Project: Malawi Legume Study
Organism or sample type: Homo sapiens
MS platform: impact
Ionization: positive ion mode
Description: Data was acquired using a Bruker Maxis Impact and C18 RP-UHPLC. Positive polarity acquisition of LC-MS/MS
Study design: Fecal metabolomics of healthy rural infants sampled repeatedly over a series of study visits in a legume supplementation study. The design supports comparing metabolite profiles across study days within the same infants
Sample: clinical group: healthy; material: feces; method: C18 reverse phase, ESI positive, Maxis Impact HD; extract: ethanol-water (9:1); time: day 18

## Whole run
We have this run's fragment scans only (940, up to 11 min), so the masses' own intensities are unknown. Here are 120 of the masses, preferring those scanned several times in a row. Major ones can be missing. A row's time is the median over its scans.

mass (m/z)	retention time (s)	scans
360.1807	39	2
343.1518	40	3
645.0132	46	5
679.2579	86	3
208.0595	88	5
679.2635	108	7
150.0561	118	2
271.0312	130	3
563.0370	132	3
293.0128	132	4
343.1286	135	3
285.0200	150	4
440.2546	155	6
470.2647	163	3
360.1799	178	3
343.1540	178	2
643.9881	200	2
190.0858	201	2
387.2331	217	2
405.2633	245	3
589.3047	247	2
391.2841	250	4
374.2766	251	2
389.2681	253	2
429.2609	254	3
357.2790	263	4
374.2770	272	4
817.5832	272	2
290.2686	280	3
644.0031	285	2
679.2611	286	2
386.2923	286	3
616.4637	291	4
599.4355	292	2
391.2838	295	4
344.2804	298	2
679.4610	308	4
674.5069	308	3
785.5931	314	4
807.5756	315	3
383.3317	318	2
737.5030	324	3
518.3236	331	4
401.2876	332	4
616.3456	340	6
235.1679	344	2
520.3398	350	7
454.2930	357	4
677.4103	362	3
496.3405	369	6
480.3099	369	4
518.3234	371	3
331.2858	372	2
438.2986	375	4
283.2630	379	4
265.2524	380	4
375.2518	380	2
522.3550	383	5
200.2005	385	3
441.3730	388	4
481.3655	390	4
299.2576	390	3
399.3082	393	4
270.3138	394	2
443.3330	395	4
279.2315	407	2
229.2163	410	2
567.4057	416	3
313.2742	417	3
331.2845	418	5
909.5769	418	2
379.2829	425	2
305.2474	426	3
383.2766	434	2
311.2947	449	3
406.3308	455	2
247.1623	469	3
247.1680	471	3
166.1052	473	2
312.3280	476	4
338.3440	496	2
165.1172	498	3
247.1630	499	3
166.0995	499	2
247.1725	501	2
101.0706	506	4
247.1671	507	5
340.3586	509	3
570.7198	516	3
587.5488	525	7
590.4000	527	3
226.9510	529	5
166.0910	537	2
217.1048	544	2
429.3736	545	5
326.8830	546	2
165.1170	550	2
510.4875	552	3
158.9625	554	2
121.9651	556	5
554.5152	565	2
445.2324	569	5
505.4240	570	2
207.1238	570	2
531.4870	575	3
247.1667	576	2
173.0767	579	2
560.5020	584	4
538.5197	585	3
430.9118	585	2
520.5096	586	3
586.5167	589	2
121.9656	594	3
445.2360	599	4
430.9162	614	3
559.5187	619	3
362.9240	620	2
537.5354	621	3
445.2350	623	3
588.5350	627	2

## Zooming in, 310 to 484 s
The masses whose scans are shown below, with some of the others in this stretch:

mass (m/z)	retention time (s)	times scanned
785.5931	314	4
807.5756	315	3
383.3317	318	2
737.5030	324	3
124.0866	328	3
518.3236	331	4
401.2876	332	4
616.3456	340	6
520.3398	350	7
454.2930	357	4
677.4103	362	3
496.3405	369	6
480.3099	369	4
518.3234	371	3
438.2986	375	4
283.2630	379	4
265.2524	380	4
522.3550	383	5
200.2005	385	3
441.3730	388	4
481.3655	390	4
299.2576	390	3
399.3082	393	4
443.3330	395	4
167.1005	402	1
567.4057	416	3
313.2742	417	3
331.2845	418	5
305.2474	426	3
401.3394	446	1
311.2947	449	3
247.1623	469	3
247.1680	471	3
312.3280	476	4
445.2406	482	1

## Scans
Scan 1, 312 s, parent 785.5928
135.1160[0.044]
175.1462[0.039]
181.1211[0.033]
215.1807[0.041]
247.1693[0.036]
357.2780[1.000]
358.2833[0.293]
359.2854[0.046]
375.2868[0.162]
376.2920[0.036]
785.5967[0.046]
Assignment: The ion is C48H81O8+. Class: Steroids and steroid derivatives.
Peaks: m/z 785.5967 C48H81O8+ precursor | m/z 375.2868 C24H39O3+ | m/z 357.2780 C24H37O2+ | m/z 215.1807 C16H23+ | m/z 135.1160 C10H15+

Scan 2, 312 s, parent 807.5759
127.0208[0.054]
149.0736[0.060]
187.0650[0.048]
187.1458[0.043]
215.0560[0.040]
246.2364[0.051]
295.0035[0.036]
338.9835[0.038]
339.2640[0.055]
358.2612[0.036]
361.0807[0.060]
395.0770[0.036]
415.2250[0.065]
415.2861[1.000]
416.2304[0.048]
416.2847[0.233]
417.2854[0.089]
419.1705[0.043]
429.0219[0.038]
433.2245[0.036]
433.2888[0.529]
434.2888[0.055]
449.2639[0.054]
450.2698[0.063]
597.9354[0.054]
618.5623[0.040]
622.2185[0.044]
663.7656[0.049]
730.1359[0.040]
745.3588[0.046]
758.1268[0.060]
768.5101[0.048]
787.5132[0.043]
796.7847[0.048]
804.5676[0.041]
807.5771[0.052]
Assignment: The ion is C48H80NaO8+.
Peaks: m/z 807.5771 C48H80NaO8+ precursor | m/z 449.2639 C27H38NaO4+ | m/z 415.2861 C26H39O4+ | m/z 339.2640 C22H36NaO+

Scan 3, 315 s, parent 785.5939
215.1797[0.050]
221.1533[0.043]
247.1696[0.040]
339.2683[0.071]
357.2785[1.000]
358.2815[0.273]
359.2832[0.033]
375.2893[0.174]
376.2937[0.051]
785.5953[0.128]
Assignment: The ion is C48H81O8+. Class: Steroids and steroid derivatives.
Peaks: m/z 785.5953 C48H81O8+ precursor | m/z 375.2893 C24H39O3+ | m/z 357.2785 C24H37O2+ | m/z 339.2683 C24H35O+ | m/z 221.1533 C14H21O2+ | m/z 215.1797 C16H23+

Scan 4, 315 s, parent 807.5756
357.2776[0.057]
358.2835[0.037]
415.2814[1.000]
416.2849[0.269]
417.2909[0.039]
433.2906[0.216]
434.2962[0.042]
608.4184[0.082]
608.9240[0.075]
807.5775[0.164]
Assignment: The ion is C48H80NaO8+. Class: Steroids and steroid derivatives.

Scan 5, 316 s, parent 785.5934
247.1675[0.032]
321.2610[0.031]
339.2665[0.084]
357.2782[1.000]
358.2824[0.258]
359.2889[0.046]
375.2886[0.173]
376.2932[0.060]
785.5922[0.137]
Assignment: The ion is C48H81O8+. Class: Steroids and steroid derivatives.
Peaks: m/z 785.5922 C48H81O8+ precursor | m/z 375.2886 C24H39O3+ | m/z 357.2782 C24H37O2+ | m/z 339.2665 C24H35O+

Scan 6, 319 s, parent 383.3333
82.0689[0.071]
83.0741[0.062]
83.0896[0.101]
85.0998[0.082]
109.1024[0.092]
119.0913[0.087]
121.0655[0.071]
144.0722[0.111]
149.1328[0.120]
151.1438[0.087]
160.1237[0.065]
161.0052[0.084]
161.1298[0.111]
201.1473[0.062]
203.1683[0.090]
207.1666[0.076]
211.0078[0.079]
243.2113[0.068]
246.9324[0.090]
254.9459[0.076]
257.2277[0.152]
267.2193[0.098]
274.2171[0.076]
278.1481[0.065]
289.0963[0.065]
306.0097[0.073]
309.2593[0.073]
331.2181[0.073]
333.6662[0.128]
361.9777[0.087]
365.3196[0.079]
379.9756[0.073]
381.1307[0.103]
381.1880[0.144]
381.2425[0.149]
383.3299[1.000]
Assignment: The ion is C27H43O+. A better scan would help confirm this.

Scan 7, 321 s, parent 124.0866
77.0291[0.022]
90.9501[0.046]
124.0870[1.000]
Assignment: The ion is C6H10N3+. A better scan would help confirm this.

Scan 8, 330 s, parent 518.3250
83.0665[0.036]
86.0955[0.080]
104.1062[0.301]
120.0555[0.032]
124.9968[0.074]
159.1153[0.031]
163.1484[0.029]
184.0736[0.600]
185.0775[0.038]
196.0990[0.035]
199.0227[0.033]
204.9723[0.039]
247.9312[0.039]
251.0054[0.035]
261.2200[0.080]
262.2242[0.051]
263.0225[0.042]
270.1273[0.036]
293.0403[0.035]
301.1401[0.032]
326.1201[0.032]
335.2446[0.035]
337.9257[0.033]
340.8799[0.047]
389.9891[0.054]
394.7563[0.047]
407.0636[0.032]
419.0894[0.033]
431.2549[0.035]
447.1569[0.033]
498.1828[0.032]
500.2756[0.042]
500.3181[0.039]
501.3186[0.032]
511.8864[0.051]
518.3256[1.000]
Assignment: Fragments are those of a lysophosphatidylcholine. Mass fits LPC 18:3, C26H48NO7P, as [M+H]+. The chain is known only by its carbons and double bonds.
Peaks: m/z 518.3256 C26H49NO7P+ precursor | m/z 431.2549 C22H40O6P+ (loss of C4H9NO) | m/z 301.1401 C11H26O7P+ | m/z 261.2200 C18H29O+ | m/z 184.0736 C5H15NO4P+ | m/z 163.1484 C12H19+ | m/z 104.1062 C5H14NO+ | m/z 86.0955 C5H12N+

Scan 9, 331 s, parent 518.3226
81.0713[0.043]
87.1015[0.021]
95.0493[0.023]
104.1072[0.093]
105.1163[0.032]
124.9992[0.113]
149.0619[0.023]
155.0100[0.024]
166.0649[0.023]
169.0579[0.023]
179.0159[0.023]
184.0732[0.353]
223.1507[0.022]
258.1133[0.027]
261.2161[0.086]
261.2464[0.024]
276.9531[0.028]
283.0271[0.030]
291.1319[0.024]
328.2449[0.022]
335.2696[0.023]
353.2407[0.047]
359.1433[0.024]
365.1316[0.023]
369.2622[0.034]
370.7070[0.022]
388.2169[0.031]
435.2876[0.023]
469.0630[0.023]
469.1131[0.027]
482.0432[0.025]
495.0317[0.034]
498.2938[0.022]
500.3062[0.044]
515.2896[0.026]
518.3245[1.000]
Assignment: lysophosphatidylcholine; LPC 18:3; C26H48NO7P; [M+H]+.
Peaks: m/z 518.3245 C26H49NO7P+ precursor | m/z 435.2876 C22H44O6P+ (loss of C4H5NO) | m/z 335.2696 C18H40O3P+ | m/z 258.1133 C15H16NO3+ | m/z 184.0732 C5H15NO4P+ | m/z 166.0649 C12H8N+ | m/z 155.0100 C3H8O5P+ | m/z 124.9992 C2H6O4P+ | m/z 104.1072 C5H14NO+ | m/z 95.0493 C6H7O+

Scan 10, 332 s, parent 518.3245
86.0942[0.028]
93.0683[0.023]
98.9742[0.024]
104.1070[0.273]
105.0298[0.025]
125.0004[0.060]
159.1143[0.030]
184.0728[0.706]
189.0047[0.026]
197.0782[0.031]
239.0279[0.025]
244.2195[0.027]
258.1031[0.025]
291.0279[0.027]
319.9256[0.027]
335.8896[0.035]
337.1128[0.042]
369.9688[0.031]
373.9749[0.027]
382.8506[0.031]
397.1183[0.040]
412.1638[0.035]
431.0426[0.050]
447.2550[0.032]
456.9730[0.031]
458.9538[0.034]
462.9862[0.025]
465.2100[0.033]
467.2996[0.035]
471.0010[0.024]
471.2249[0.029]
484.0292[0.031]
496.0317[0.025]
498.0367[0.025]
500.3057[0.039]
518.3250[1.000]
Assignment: lysophosphatidylcholine; LPC 18:3; C26H48NO7P; [M+H]+. The chain is known only by its carbons and double bonds.
Peaks: m/z 518.3250 C26H49NO7P+ precursor | m/z 184.0728 C5H15NO4P+ | m/z 125.0004 C2H6O4P+ | m/z 104.1070 C5H14NO+

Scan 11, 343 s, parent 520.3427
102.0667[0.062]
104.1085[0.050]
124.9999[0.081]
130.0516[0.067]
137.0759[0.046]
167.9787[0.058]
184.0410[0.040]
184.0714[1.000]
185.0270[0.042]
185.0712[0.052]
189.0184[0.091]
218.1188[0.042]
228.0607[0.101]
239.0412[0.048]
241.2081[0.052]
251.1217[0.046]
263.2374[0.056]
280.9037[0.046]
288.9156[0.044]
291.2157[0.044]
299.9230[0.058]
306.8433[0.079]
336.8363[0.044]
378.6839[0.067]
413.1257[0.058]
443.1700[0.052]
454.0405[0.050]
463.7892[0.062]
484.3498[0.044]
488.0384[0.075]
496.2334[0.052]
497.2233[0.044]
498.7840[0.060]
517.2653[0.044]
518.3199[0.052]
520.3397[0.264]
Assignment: Fragments are those of a lysophosphatidylcholine. Mass fits LPC 18:2, C26H50NO7P, as [M+H]+. The chain is known only by its carbons and double bonds.
Peaks: m/z 520.3397 C26H51NO7P+ precursor | m/z 263.2374 C18H31O+ | m/z 218.1188 C13H16NO2+ | m/z 124.9999 C2H6O4P+

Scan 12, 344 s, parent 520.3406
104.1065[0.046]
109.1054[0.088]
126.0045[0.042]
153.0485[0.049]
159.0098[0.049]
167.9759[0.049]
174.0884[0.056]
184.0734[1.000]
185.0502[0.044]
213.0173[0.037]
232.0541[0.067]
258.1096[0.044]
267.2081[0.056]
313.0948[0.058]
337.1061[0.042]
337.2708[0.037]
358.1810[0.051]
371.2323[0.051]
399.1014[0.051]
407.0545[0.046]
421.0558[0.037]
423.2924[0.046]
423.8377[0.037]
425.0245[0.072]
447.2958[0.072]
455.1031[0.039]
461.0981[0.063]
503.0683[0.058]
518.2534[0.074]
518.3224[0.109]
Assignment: Level 3: LPC 18:2 | C26H50NO7P | [M+H]+.
Peaks: m/z 371.2323 C20H36O4P+ | m/z 267.2081 C13H32O3P+ | m/z 258.1096 C8H21NO6P+ | m/z 184.0734 C5H15NO4P+ | m/z 104.1065 C5H14NO+

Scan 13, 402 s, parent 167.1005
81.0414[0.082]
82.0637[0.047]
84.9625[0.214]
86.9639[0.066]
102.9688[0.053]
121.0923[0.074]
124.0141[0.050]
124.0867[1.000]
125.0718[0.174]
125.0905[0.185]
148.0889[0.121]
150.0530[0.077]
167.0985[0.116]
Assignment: C8H12N3O+; most likely C8H11N3O as [M+H]+. No structure assigned. The selected precursor is its M+1 isotope peak.

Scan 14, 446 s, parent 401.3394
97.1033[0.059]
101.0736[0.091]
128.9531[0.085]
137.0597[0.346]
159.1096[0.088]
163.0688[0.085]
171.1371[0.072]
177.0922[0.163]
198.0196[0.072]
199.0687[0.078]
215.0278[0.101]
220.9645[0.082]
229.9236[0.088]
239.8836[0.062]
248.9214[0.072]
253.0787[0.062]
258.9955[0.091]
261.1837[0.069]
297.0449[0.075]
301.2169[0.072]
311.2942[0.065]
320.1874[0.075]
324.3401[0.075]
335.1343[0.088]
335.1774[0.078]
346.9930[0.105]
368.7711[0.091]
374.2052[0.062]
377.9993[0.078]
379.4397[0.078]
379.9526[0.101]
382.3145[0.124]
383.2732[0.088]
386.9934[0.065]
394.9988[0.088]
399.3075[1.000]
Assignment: The ion is C27H45O2+. A better scan would help confirm this. Much of the strong signal is not assigned to this ion.

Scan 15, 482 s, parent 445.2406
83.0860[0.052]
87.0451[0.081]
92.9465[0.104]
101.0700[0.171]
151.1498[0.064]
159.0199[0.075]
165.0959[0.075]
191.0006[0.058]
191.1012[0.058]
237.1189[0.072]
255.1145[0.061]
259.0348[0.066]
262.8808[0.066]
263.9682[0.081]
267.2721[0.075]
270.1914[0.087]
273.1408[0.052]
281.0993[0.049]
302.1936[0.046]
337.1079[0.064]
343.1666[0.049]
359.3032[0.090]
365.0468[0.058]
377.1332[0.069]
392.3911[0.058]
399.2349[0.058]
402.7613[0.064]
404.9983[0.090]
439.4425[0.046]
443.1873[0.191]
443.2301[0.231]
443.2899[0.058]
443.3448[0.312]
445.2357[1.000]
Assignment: Losses from the precursor: CH2O2 to 399.2349. Small ions: 101.0700 C4H9N2O+, 87.0451 C4H7O2+, 83.0860 C6H11+.

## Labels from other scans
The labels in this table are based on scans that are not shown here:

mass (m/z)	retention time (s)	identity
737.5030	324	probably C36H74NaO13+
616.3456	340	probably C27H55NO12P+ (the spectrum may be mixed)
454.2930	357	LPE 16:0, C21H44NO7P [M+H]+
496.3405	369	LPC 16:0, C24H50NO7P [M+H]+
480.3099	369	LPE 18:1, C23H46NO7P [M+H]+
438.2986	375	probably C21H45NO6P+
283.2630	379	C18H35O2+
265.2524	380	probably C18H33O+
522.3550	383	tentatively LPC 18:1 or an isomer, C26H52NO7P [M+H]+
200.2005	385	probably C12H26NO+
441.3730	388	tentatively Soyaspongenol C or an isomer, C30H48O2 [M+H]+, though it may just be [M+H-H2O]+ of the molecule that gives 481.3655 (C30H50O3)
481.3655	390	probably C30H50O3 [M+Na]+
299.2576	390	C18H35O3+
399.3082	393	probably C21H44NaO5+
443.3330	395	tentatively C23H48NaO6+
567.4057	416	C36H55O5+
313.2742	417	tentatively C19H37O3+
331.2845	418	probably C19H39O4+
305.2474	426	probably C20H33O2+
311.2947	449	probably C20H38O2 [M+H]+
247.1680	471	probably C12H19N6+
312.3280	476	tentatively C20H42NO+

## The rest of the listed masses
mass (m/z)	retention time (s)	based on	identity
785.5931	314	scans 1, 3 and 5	C48H81O8+
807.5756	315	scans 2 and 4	C48H80NaO8+
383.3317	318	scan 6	probably C27H43O+
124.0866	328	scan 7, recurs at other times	probably C6H10N3+ (perhaps background, or a peak's tail)
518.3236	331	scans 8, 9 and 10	LPC 18:3, C26H48NO7P [M+H]+
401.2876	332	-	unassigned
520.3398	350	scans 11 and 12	LPC 18:2, C26H50NO7P [M+H]+
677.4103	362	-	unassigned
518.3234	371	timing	probably [M+Na]+ of the molecule that gives 496.3405 (LPC 16:0)
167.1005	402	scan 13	perhaps an isotope peak of C8H12N3O+
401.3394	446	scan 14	probably C27H45O2+ (the spectrum may be mixed)
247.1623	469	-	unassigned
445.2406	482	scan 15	unassigned

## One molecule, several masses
- At 369 s, 2 masses probably come from one molecule, LPC 16:0 (C24H50NO7P): 496.3405 [M+H]+ and 518.3234 [M+Na]+.